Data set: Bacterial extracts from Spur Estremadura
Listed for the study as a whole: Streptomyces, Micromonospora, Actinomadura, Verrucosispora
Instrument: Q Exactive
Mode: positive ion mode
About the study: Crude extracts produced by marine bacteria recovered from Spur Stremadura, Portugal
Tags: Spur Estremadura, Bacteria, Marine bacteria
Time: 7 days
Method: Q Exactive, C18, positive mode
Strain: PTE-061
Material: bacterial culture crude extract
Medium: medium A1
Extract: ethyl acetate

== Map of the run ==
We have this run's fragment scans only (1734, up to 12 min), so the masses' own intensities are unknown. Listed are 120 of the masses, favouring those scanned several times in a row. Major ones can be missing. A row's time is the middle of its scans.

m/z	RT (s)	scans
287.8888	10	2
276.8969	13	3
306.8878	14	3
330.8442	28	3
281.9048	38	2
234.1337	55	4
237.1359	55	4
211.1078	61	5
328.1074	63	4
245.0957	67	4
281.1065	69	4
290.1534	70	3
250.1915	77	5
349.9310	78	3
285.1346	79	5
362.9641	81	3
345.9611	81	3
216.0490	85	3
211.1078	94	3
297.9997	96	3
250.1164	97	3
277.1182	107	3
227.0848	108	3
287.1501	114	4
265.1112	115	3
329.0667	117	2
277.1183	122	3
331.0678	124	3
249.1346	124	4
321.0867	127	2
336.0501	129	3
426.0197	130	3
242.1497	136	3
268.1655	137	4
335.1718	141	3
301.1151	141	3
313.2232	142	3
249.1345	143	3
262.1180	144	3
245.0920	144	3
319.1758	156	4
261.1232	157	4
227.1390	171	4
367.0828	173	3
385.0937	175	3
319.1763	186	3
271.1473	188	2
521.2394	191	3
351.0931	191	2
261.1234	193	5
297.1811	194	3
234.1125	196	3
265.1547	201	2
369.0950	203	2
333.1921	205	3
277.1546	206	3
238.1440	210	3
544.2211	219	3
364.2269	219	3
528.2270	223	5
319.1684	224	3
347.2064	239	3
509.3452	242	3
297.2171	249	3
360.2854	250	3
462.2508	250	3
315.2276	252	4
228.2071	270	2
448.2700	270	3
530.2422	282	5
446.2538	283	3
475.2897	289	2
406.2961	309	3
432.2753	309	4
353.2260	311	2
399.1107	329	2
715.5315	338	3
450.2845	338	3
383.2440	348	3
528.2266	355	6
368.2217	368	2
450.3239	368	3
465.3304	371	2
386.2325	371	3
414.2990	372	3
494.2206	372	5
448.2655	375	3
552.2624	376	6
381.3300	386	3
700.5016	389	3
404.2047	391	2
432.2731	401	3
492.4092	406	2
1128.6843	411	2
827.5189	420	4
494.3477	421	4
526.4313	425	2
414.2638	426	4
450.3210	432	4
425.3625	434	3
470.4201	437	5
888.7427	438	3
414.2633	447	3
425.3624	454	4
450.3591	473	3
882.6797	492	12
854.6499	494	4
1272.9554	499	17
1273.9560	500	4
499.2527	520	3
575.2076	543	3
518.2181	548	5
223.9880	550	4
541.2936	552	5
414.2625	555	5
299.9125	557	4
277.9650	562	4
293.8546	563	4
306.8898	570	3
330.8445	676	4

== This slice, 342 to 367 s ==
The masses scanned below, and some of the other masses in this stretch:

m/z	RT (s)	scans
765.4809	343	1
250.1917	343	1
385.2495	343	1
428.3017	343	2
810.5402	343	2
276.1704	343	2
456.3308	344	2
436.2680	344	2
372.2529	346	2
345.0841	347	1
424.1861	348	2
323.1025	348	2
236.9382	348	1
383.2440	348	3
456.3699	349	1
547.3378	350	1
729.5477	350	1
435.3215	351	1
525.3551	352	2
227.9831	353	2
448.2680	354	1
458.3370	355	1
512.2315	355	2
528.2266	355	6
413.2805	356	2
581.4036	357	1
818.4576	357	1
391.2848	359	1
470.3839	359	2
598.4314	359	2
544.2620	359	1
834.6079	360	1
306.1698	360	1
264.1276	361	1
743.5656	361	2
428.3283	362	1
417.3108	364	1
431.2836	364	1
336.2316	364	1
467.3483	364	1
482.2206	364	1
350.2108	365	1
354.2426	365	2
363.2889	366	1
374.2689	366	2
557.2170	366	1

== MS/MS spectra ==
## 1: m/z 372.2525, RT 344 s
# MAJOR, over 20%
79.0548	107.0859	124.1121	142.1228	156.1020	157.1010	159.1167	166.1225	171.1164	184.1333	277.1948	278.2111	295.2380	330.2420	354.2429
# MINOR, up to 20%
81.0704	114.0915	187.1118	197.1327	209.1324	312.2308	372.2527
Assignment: Ion C23H34NO3+, likely [M+H]+ of C23H33NO3; structure open.
Fragment ions:
372.2527 C23H34NO3+ precursor
354.2429 C23H32NO2+
330.2420 C21H32NO2+
278.2111 C17H28NO2+
277.1948 C21H25+
209.1324 C16H17+
197.1327 C15H17+
187.1118 C13H15O+
184.1333 C10H18NO2+
171.1164 C13H15+
166.1225 C10H16NO+
159.1167 C12H15+
157.1010 C12H13+
156.1020 C8H14NO2+
142.1228 C8H16NO+
124.1121 C8H14N+
114.0915 C6H12NO+
107.0859 C8H11+
81.0704 C6H9+
79.0548 C6H7+

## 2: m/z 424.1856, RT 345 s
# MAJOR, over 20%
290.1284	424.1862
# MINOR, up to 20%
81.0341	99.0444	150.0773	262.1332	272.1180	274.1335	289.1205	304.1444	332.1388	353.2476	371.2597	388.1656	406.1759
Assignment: Tentative composition C23H26N3O5+.
Fragment ions:
424.1862 C23H26N3O5+ precursor
406.1759 C23H24N3O4+
332.1388 C20H18N3O2+
290.1284 C18H16N3O+
274.1335 C18H16N3+
272.1180 C18H14N3+
81.0341 C5H5O+

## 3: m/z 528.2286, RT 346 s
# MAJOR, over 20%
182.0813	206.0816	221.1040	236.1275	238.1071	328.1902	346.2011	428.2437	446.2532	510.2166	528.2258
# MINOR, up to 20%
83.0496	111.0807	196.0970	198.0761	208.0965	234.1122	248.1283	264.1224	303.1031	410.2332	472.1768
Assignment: Fragments with one fitting formula: 111.0807 C7H11O+, 83.0496 C5H7O+. Formula candidates: C25H40NO7P2+ 0.38.

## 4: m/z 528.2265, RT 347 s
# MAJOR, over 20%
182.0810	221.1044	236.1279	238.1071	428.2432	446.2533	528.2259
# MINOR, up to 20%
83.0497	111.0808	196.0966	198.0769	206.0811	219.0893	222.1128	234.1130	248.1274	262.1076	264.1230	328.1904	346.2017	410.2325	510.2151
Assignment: Neutral losses: H2O to 510.2151. Formula candidates: C25H38NO9S+ 0.79. If right, neutral C25H37NO9S, [M+H]+. Under C25H38NO9S+: assigned product ions: 510.2151 C25H36NO8S+, 446.2533 C25H36NO6+, 428.2432 C25H34NO5+, 346.2017 C20H28NO4+, 328.1904 C20H26NO3+, 264.1230 C14H18NO4+, 262.1076 C14H16NO4+, 248.1274 C14H18NO3+, 238.1071 C12H16NO4+, 236.1279 C13H18NO3+, 234.1130 C13H16NO3+, 222.1128 C12H16NO3+, 206.0811 C11H12NO3+, 198.0769 C9H12NO4+, 196.0966 C10H14NO3+, 182.0810 C9H12NO3+, 111.0808 C7H11O+, 83.0497 C5H7O+.

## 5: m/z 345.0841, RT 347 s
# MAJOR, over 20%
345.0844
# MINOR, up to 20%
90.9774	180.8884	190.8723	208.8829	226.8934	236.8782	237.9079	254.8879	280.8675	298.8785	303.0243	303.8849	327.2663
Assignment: Ion formula C18H14N2NaO4+; adduct and structure open. This ion alone may not settle the call.

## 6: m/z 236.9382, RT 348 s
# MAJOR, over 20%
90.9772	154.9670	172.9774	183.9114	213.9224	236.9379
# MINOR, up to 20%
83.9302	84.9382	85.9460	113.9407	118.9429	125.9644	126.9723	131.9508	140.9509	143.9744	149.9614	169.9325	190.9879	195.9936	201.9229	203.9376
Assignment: Likely inorganic or metal-containing ion.

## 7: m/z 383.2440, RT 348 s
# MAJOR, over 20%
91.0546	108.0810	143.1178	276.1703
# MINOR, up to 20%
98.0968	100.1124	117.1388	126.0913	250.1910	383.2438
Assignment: Likely 1-benzyl-3-[6-(benzylcarbamoylamino)hexyl]urea, O=C(NCCCCCCNC(=O)NCc1ccccc1)NCc1ccccc1 (C22H30N4O2, [M+H]+). Class: Benzene and substituted derivatives.
Fragment ions:
383.2438 C22H31N4O2+ precursor
276.1703 C15H22N3O2+ (piece *C(=O)NCCCCCCNC(=O)NCc1ccccc1)
250.1910 C14H24N3O+ (piece *NCCCCCCNC(=O)NCc1ccccc1)
143.1178 C7H15N2O+
126.0913 C7H12NO+
108.0810 C7H10N+ (piece *NCc1ccccc1)
91.0546 C7H7+ benzyl/tropylium
Possible structures for C22H30N4O2 [M+H]+ (probability):
1-benzyl-3-[6-(benzylcarbamoylamino)hexyl]urea, O=C(NCCCCCCNC(=O)NCc1ccccc1)NCc1ccccc1, p=74%
something else, p=26%

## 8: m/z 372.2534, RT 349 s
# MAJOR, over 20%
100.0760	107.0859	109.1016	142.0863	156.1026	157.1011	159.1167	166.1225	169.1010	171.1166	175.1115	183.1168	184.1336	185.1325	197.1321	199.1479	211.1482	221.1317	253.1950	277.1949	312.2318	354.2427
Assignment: Ion formula C23H34NO3+; adduct and structure open.
Fragment ions:
354.2427 C23H32NO2+
312.2318 C21H30NO+
277.1949 C21H25+
253.1950 C19H25+
211.1482 C16H19+
199.1479 C15H19+
197.1321 C15H17+
185.1325 C14H17+
184.1336 C10H18NO2+
183.1168 C14H15+
175.1115 C12H15O+
171.1166 C13H15+
169.1010 C13H13+
166.1225 C10H16NO+
159.1167 C12H15+
157.1011 C12H13+
156.1026 C8H14NO2+
142.0863 C7H12NO2+
109.1016 C8H13+
107.0859 C8H11+
100.0760 C5H10NO+

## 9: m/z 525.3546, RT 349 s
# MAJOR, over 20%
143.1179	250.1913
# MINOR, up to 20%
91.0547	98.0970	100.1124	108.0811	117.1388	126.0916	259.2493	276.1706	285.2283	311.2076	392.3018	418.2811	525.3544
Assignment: Ion C29H45N6O3+, likely [M+H]+ of C29H44N6O3; structure open. Class: Benzene and substituted derivatives.
Fragment ions:
525.3544 C29H45N6O3+ precursor
418.2811 C22H36N5O3+
392.3018 C21H38N5O2+
311.2076 C15H27N4O3+
285.2283 C14H29N4O2+
276.1706 C15H22N3O2+
250.1913 C14H24N3O+
143.1179 C7H15N2O+
117.1388 C6H17N2+
108.0811 C7H10N+
100.1124 C6H14N+
91.0547 C7H7+
Possible structures for C29H44N6O3 [M+H]+ (probability):
O=C(NCCCCCCNC(=O)NCc1ccccc1)NCCCCCCNC(=O)NCc1ccccc1 (in silico), p=19%
something else, p=81%

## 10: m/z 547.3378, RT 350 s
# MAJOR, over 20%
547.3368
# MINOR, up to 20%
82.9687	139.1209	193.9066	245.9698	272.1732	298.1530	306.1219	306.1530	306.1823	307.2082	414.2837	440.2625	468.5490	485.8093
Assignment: Comes out with scan 9, and together they fit one molecule, C29H44N6O3, as [M+H]+ there and [M+Na]+ here. So this ion is probably C29H44N6NaO3+.
Fragment ions:
547.3368 C29H44N6NaO3+ precursor
440.2625 C22H35N5NaO3+
414.2837 C21H37N5NaO2+
306.1530 C12H21N5NaO3+
306.1219 C16H17N3NaO2+
298.1530 C15H21N3NaO2+
272.1732 C14H23N3NaO+
139.1209 C6H16N2Na+

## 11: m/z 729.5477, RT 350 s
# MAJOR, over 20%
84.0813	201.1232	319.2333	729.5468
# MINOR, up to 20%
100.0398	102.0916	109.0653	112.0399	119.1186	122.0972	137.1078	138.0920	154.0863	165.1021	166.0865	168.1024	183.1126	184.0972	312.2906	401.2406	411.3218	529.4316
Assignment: Ion C37H73N6O8+, likely [M+H]+ of C37H72N6O8; structure open. Class: Fatty Acyls.
Fragment ions:
729.5468 C37H73N6O8+ precursor
411.3218 C23H43N2O4+
401.2406 C18H33N4O6+
319.2333 C14H31N4O4+
312.2906 C19H38NO2+
201.1232 C9H17N2O3+
183.1126 C9H15N2O2+
165.1021 C9H13N2O+
154.0863 C8H12NO2+
137.1078 C8H13N2+
112.0399 C5H6NO2+
102.0916 C5H12NO+
100.0398 C4H6NO2+
84.0813 C5H10N+
Possible structures for C37H72N6O8 [M+H]+ (probability):
CC(C)CCCCCCCCCCC(=O)N(O)CCCCCNC(=O)CCC(=O)N(O)CCCCCNC(=O)CCC(=O)N(O)CCCCCN, p=7%
CCCCCCCCCCCCCC(=O)N(O)CCCCCNC(=O)CCC(=O)N(O)CCCCCNC(=O)CCC(=O)N(O)CCCCCN, p=3%
something else, p=90%

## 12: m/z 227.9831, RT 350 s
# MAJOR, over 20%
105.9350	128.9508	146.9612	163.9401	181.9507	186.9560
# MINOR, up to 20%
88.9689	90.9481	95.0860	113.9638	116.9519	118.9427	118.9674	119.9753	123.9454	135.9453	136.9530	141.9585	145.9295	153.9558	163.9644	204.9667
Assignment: Likely inorganic or metal-containing ion.

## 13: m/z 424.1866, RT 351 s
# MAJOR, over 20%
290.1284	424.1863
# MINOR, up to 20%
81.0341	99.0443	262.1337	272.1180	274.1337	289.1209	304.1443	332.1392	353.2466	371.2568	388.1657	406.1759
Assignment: Tentative composition C23H26N3O5+.
Fragment ions:
424.1863 C23H26N3O5+ precursor
406.1759 C23H24N3O4+
332.1392 C20H18N3O2+
290.1284 C18H16N3O+
274.1337 C18H16N3+
272.1180 C18H14N3+
81.0341 C5H5O+

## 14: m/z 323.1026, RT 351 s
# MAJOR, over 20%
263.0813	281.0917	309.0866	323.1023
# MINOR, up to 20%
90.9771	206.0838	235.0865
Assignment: [M+H]+ of C18H14N2O4; best candidate, uncertain: COC(=O)c1cc2c([nH]c3ccccc32)c(-c2ccc(CO)o2)n1.
Fragment ions:
323.1023 C18H15N2O4+ precursor
309.0866 C17H13N2O4+
281.0917 C16H13N2O3+
263.0813 C16H11N2O2+
Possible structures for C18H14N2O4 [M+H]+ (probability):
COC(=O)c1cc2c([nH]c3ccccc32)c(-c2ccc(CO)o2)n1, p=64%
something else, p=36%

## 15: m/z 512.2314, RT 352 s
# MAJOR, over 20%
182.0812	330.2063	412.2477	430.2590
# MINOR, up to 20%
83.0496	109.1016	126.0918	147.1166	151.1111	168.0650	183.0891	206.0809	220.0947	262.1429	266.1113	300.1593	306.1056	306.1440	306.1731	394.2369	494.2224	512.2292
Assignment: Tentative composition C25H38NO8S+.
Fragment ions:
512.2292 C25H38NO8S+ precursor
494.2224 C25H36NO7S+
430.2590 C25H36NO5+
412.2477 C25H34NO4+
330.2063 C20H28NO3+
306.1731 C14H28NO4S+
300.1593 C18H22NO3+
262.1429 C15H20NO3+
206.0809 C11H12NO3+
182.0812 C9H12NO3+
168.0650 C8H10NO3+
147.1166 C11H15+
126.0918 C7H12NO+
109.1016 C8H13+
83.0496 C5H7O+

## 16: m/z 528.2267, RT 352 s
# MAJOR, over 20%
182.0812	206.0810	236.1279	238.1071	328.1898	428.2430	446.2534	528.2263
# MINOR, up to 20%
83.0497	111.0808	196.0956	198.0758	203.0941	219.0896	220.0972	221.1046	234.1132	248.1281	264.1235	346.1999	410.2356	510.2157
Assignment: Neutral losses: H2O to 510.2157. Fragments with one fitting formula: 111.0808 C7H11O+, 83.0497 C5H7O+. Formula candidates: C25H38NO9S+ 0.45.

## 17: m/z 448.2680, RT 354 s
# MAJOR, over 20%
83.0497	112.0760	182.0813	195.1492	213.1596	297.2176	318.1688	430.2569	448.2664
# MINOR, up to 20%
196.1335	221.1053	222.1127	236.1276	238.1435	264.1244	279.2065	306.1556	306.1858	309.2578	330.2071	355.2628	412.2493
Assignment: Neutral losses: H2O to 430.2569. Fragments with one fitting formula: 112.0760 C6H10NO+, 83.0497 C5H7O+.

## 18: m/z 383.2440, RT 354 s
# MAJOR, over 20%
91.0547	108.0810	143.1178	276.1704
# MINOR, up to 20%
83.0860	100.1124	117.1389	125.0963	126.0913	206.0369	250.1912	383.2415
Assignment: Likely 1-benzyl-3-[6-(benzylcarbamoylamino)hexyl]urea, O=C(NCCCCCCNC(=O)NCc1ccccc1)NCc1ccccc1 (C22H30N4O2, [M+H]+). Class: Benzene and substituted derivatives.
Fragment ions:
383.2415 C22H31N4O2+ precursor
276.1704 C15H22N3O2+ (piece *C(=O)NCCCCCCNC(=O)NCc1ccccc1)
250.1912 C14H24N3O+ (piece *NCCCCCCNC(=O)NCc1ccccc1)
143.1178 C7H15N2O+
126.0913 C7H12NO+
125.0963 C8H13O+
108.0810 C7H10N+ (piece *NCc1ccccc1)
91.0547 C7H7+ benzyl/tropylium
Possible structures for C22H30N4O2 [M+H]+ (probability):
1-benzyl-3-[6-(benzylcarbamoylamino)hexyl]urea, O=C(NCCCCCCNC(=O)NCc1ccccc1)NCc1ccccc1, p=74%
something else, p=26%

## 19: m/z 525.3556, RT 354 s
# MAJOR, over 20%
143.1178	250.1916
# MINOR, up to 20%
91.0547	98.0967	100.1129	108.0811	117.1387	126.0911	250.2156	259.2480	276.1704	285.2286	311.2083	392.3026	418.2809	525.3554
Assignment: Ion C29H45N6O3+, likely [M+H]+ of C29H44N6O3; structure open. Class: Benzene and substituted derivatives.
Fragment ions:
525.3554 C29H45N6O3+ precursor
418.2809 C22H36N5O3+
392.3026 C21H38N5O2+
311.2083 C15H27N4O3+
285.2286 C14H29N4O2+
276.1704 C15H22N3O2+
250.1916 C14H24N3O+
143.1178 C7H15N2O+
117.1387 C6H17N2+
108.0811 C7H10N+
100.1129 C6H14N+
91.0547 C7H7+
Possible structures for C29H44N6O3 [M+H]+ (probability):
O=C(NCCCCCCNC(=O)NCc1ccccc1)NCCCCCCNC(=O)NCc1ccccc1 (in silico), p=19%
something else, p=81%

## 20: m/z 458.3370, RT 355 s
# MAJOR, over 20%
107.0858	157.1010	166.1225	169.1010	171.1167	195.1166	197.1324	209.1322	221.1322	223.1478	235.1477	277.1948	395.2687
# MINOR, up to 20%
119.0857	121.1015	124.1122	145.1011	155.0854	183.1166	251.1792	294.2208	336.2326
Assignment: Fragments with one fitting formula: 171.1167 C13H15+, 169.1010 C13H13+, 157.1010 C12H13+, 155.0854 C12H11+, 145.1011 C11H13+, 124.1122 C8H14N+, 121.1015 C9H13+, 119.0857 C9H11+, 107.0858 C8H11+. Formula candidates: C27H44N3O3+ 0.14.

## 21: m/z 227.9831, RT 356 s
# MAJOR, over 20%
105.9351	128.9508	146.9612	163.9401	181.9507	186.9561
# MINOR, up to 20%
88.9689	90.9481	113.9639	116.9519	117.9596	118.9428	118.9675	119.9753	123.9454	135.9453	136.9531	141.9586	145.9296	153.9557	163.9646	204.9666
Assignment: Likely inorganic or metal-containing ion.

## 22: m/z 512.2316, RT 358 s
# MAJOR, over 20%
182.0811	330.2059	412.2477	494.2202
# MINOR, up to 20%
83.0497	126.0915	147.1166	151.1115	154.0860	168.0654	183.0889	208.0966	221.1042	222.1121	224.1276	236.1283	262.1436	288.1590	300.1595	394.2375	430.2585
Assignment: Tentative composition C25H38NO8S+.
Fragment ions:
494.2202 C25H36NO7S+
412.2477 C25H34NO4+
330.2059 C20H28NO3+
300.1595 C18H22NO3+
262.1436 C15H20NO3+
182.0811 C9H12NO3+
151.1115 C10H15O+
83.0497 C5H7O+

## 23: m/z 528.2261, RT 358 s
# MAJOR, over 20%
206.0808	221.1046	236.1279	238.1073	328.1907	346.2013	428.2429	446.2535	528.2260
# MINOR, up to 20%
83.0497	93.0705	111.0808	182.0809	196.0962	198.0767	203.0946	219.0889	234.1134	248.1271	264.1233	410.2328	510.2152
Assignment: Neutral losses: H2O to 510.2152. Formula candidates: C25H38NO9S+ 0.78. If right, neutral C25H37NO9S, [M+H]+. Under C25H38NO9S+: assigned product ions: 510.2152 C25H36NO8S+, 446.2535 C25H36NO6+, 428.2429 C25H34NO5+, 346.2013 C20H28NO4+, 328.1907 C20H26NO3+, 264.1233 C14H18NO4+, 238.1073 C12H16NO4+, 236.1279 C13H18NO3+, 234.1134 C13H16NO3+, 206.0808 C11H12NO3+, 198.0767 C9H12NO4+, 196.0962 C10H14NO3+, 182.0809 C9H12NO3+, 111.0808 C7H11O+, 93.0705 C7H9+, 83.0497 C5H7O+.

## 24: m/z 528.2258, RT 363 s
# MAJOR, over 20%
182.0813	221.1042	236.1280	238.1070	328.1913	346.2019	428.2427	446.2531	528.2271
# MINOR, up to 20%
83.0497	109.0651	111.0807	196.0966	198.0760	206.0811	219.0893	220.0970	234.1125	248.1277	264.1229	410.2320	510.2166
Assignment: Neutral losses: H2O to 510.2166. Formula candidates: C25H38NO9S+ 0.79. If right, neutral C25H37NO9S, [M+H]+. Under C25H38NO9S+: assigned product ions: 510.2166 C25H36NO8S+, 446.2531 C25H36NO6+, 428.2427 C25H34NO5+, 346.2019 C20H28NO4+, 328.1913 C20H26NO3+, 264.1229 C14H18NO4+, 248.1277 C14H18NO3+, 238.1070 C12H16NO4+, 236.1280 C13H18NO3+, 234.1125 C13H16NO3+, 220.0970 C12H14NO3+, 206.0811 C11H12NO3+, 198.0760 C9H12NO4+, 196.0966 C10H14NO3+, 182.0813 C9H12NO3+, 111.0807 C7H11O+, 109.0651 C7H9O+, 83.0497 C5H7O+.

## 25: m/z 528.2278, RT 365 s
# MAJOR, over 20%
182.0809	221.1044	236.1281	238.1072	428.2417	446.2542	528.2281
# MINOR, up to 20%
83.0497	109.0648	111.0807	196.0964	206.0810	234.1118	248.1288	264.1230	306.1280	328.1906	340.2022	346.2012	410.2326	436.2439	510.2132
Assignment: Fragments with one fitting formula: 111.0807 C7H11O+, 109.0648 C7H9O+, 83.0497 C5H7O+. Formula candidates: C25H38NO9S+ 0.10.

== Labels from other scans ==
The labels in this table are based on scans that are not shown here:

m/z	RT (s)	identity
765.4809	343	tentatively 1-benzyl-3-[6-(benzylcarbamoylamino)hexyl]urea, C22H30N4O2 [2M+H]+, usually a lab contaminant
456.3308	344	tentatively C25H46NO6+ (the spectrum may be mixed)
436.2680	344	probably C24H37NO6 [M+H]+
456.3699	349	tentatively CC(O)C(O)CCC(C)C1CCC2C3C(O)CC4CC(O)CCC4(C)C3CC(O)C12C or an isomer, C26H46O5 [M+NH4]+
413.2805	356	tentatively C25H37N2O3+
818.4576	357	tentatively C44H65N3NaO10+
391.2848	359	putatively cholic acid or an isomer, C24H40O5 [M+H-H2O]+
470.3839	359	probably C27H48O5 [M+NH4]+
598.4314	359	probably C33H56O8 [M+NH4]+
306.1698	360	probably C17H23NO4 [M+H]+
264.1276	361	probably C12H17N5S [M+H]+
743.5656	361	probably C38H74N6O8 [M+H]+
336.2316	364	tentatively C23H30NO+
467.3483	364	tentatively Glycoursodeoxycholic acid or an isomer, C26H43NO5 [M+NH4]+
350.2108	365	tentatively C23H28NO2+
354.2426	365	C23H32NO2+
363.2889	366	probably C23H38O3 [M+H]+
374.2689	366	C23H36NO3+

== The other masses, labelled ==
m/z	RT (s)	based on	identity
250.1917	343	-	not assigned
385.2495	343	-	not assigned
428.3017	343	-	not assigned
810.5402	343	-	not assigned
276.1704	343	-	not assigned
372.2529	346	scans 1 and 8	probably C23H33NO3 [M+H]+
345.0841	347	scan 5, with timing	probably [M+Na]+ of the molecule that gives 323.1025 (C18H14N2O4)
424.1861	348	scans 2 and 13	tentatively C23H26N3O5+
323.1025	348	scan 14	tentatively COC(=O)c1cc2c([nH]c3ccccc32)c(-c2ccc(CO)o2)n1, C18H14N2O4 [M+H]+
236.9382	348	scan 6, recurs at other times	probably an inorganic or metal-containing ion (perhaps background, or a peak's tail)
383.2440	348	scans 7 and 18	likely 1-benzyl-3-[6-(benzylcarbamoylamino)hexyl]urea, C22H30N4O2 [M+H]+, usually a lab contaminant
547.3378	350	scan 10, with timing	probably [M+Na]+ of the molecule that gives 525.3551 (C29H44N6O3)
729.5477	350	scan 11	probably C37H72N6O8 [M+H]+
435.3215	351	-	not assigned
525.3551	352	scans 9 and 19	probably C29H44N6O3 [M+H]+
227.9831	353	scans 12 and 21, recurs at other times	probably an inorganic or metal-containing ion (perhaps background, or a peak's tail)
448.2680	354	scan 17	not assigned
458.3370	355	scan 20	not assigned
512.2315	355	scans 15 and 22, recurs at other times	tentatively C25H38NO8S+ (perhaps background, or a peak's tail)
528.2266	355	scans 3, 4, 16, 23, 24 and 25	not assigned
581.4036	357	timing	probably [M+H]+ of the molecule that gives 598.4314 (C33H56O8)
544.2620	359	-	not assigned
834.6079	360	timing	probably [2M+NH4]+ of the molecule that gives 391.2848 (putatively cholic acid or an isomer)
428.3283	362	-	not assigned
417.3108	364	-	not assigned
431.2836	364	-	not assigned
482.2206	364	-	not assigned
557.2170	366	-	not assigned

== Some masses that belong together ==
- At 348 s, 2 masses probably come from one molecule, tentatively COC(=O)c1cc2c([nH]c3ccccc32)c(-c2ccc(CO)o2)n1 (C18H14N2O4): 323.1025 [M+H]+ and 345.0841 [M+Na]+.
- At 352 s, 2 masses probably come from one molecule, C29H44N6O3: 525.3551 [M+H]+ and 547.3378 [M+Na]+.
- At 359 s, 2 masses probably come from one molecule, putatively cholic acid or an isomer (C24H40O5): 391.2848 [M+H-H2O]+ and 834.6079 [2M+NH4]+.
- At 359 s, 2 masses probably come from one molecule, C33H56O8: 598.4314 [M+NH4]+ and 581.4036 [M+H]+.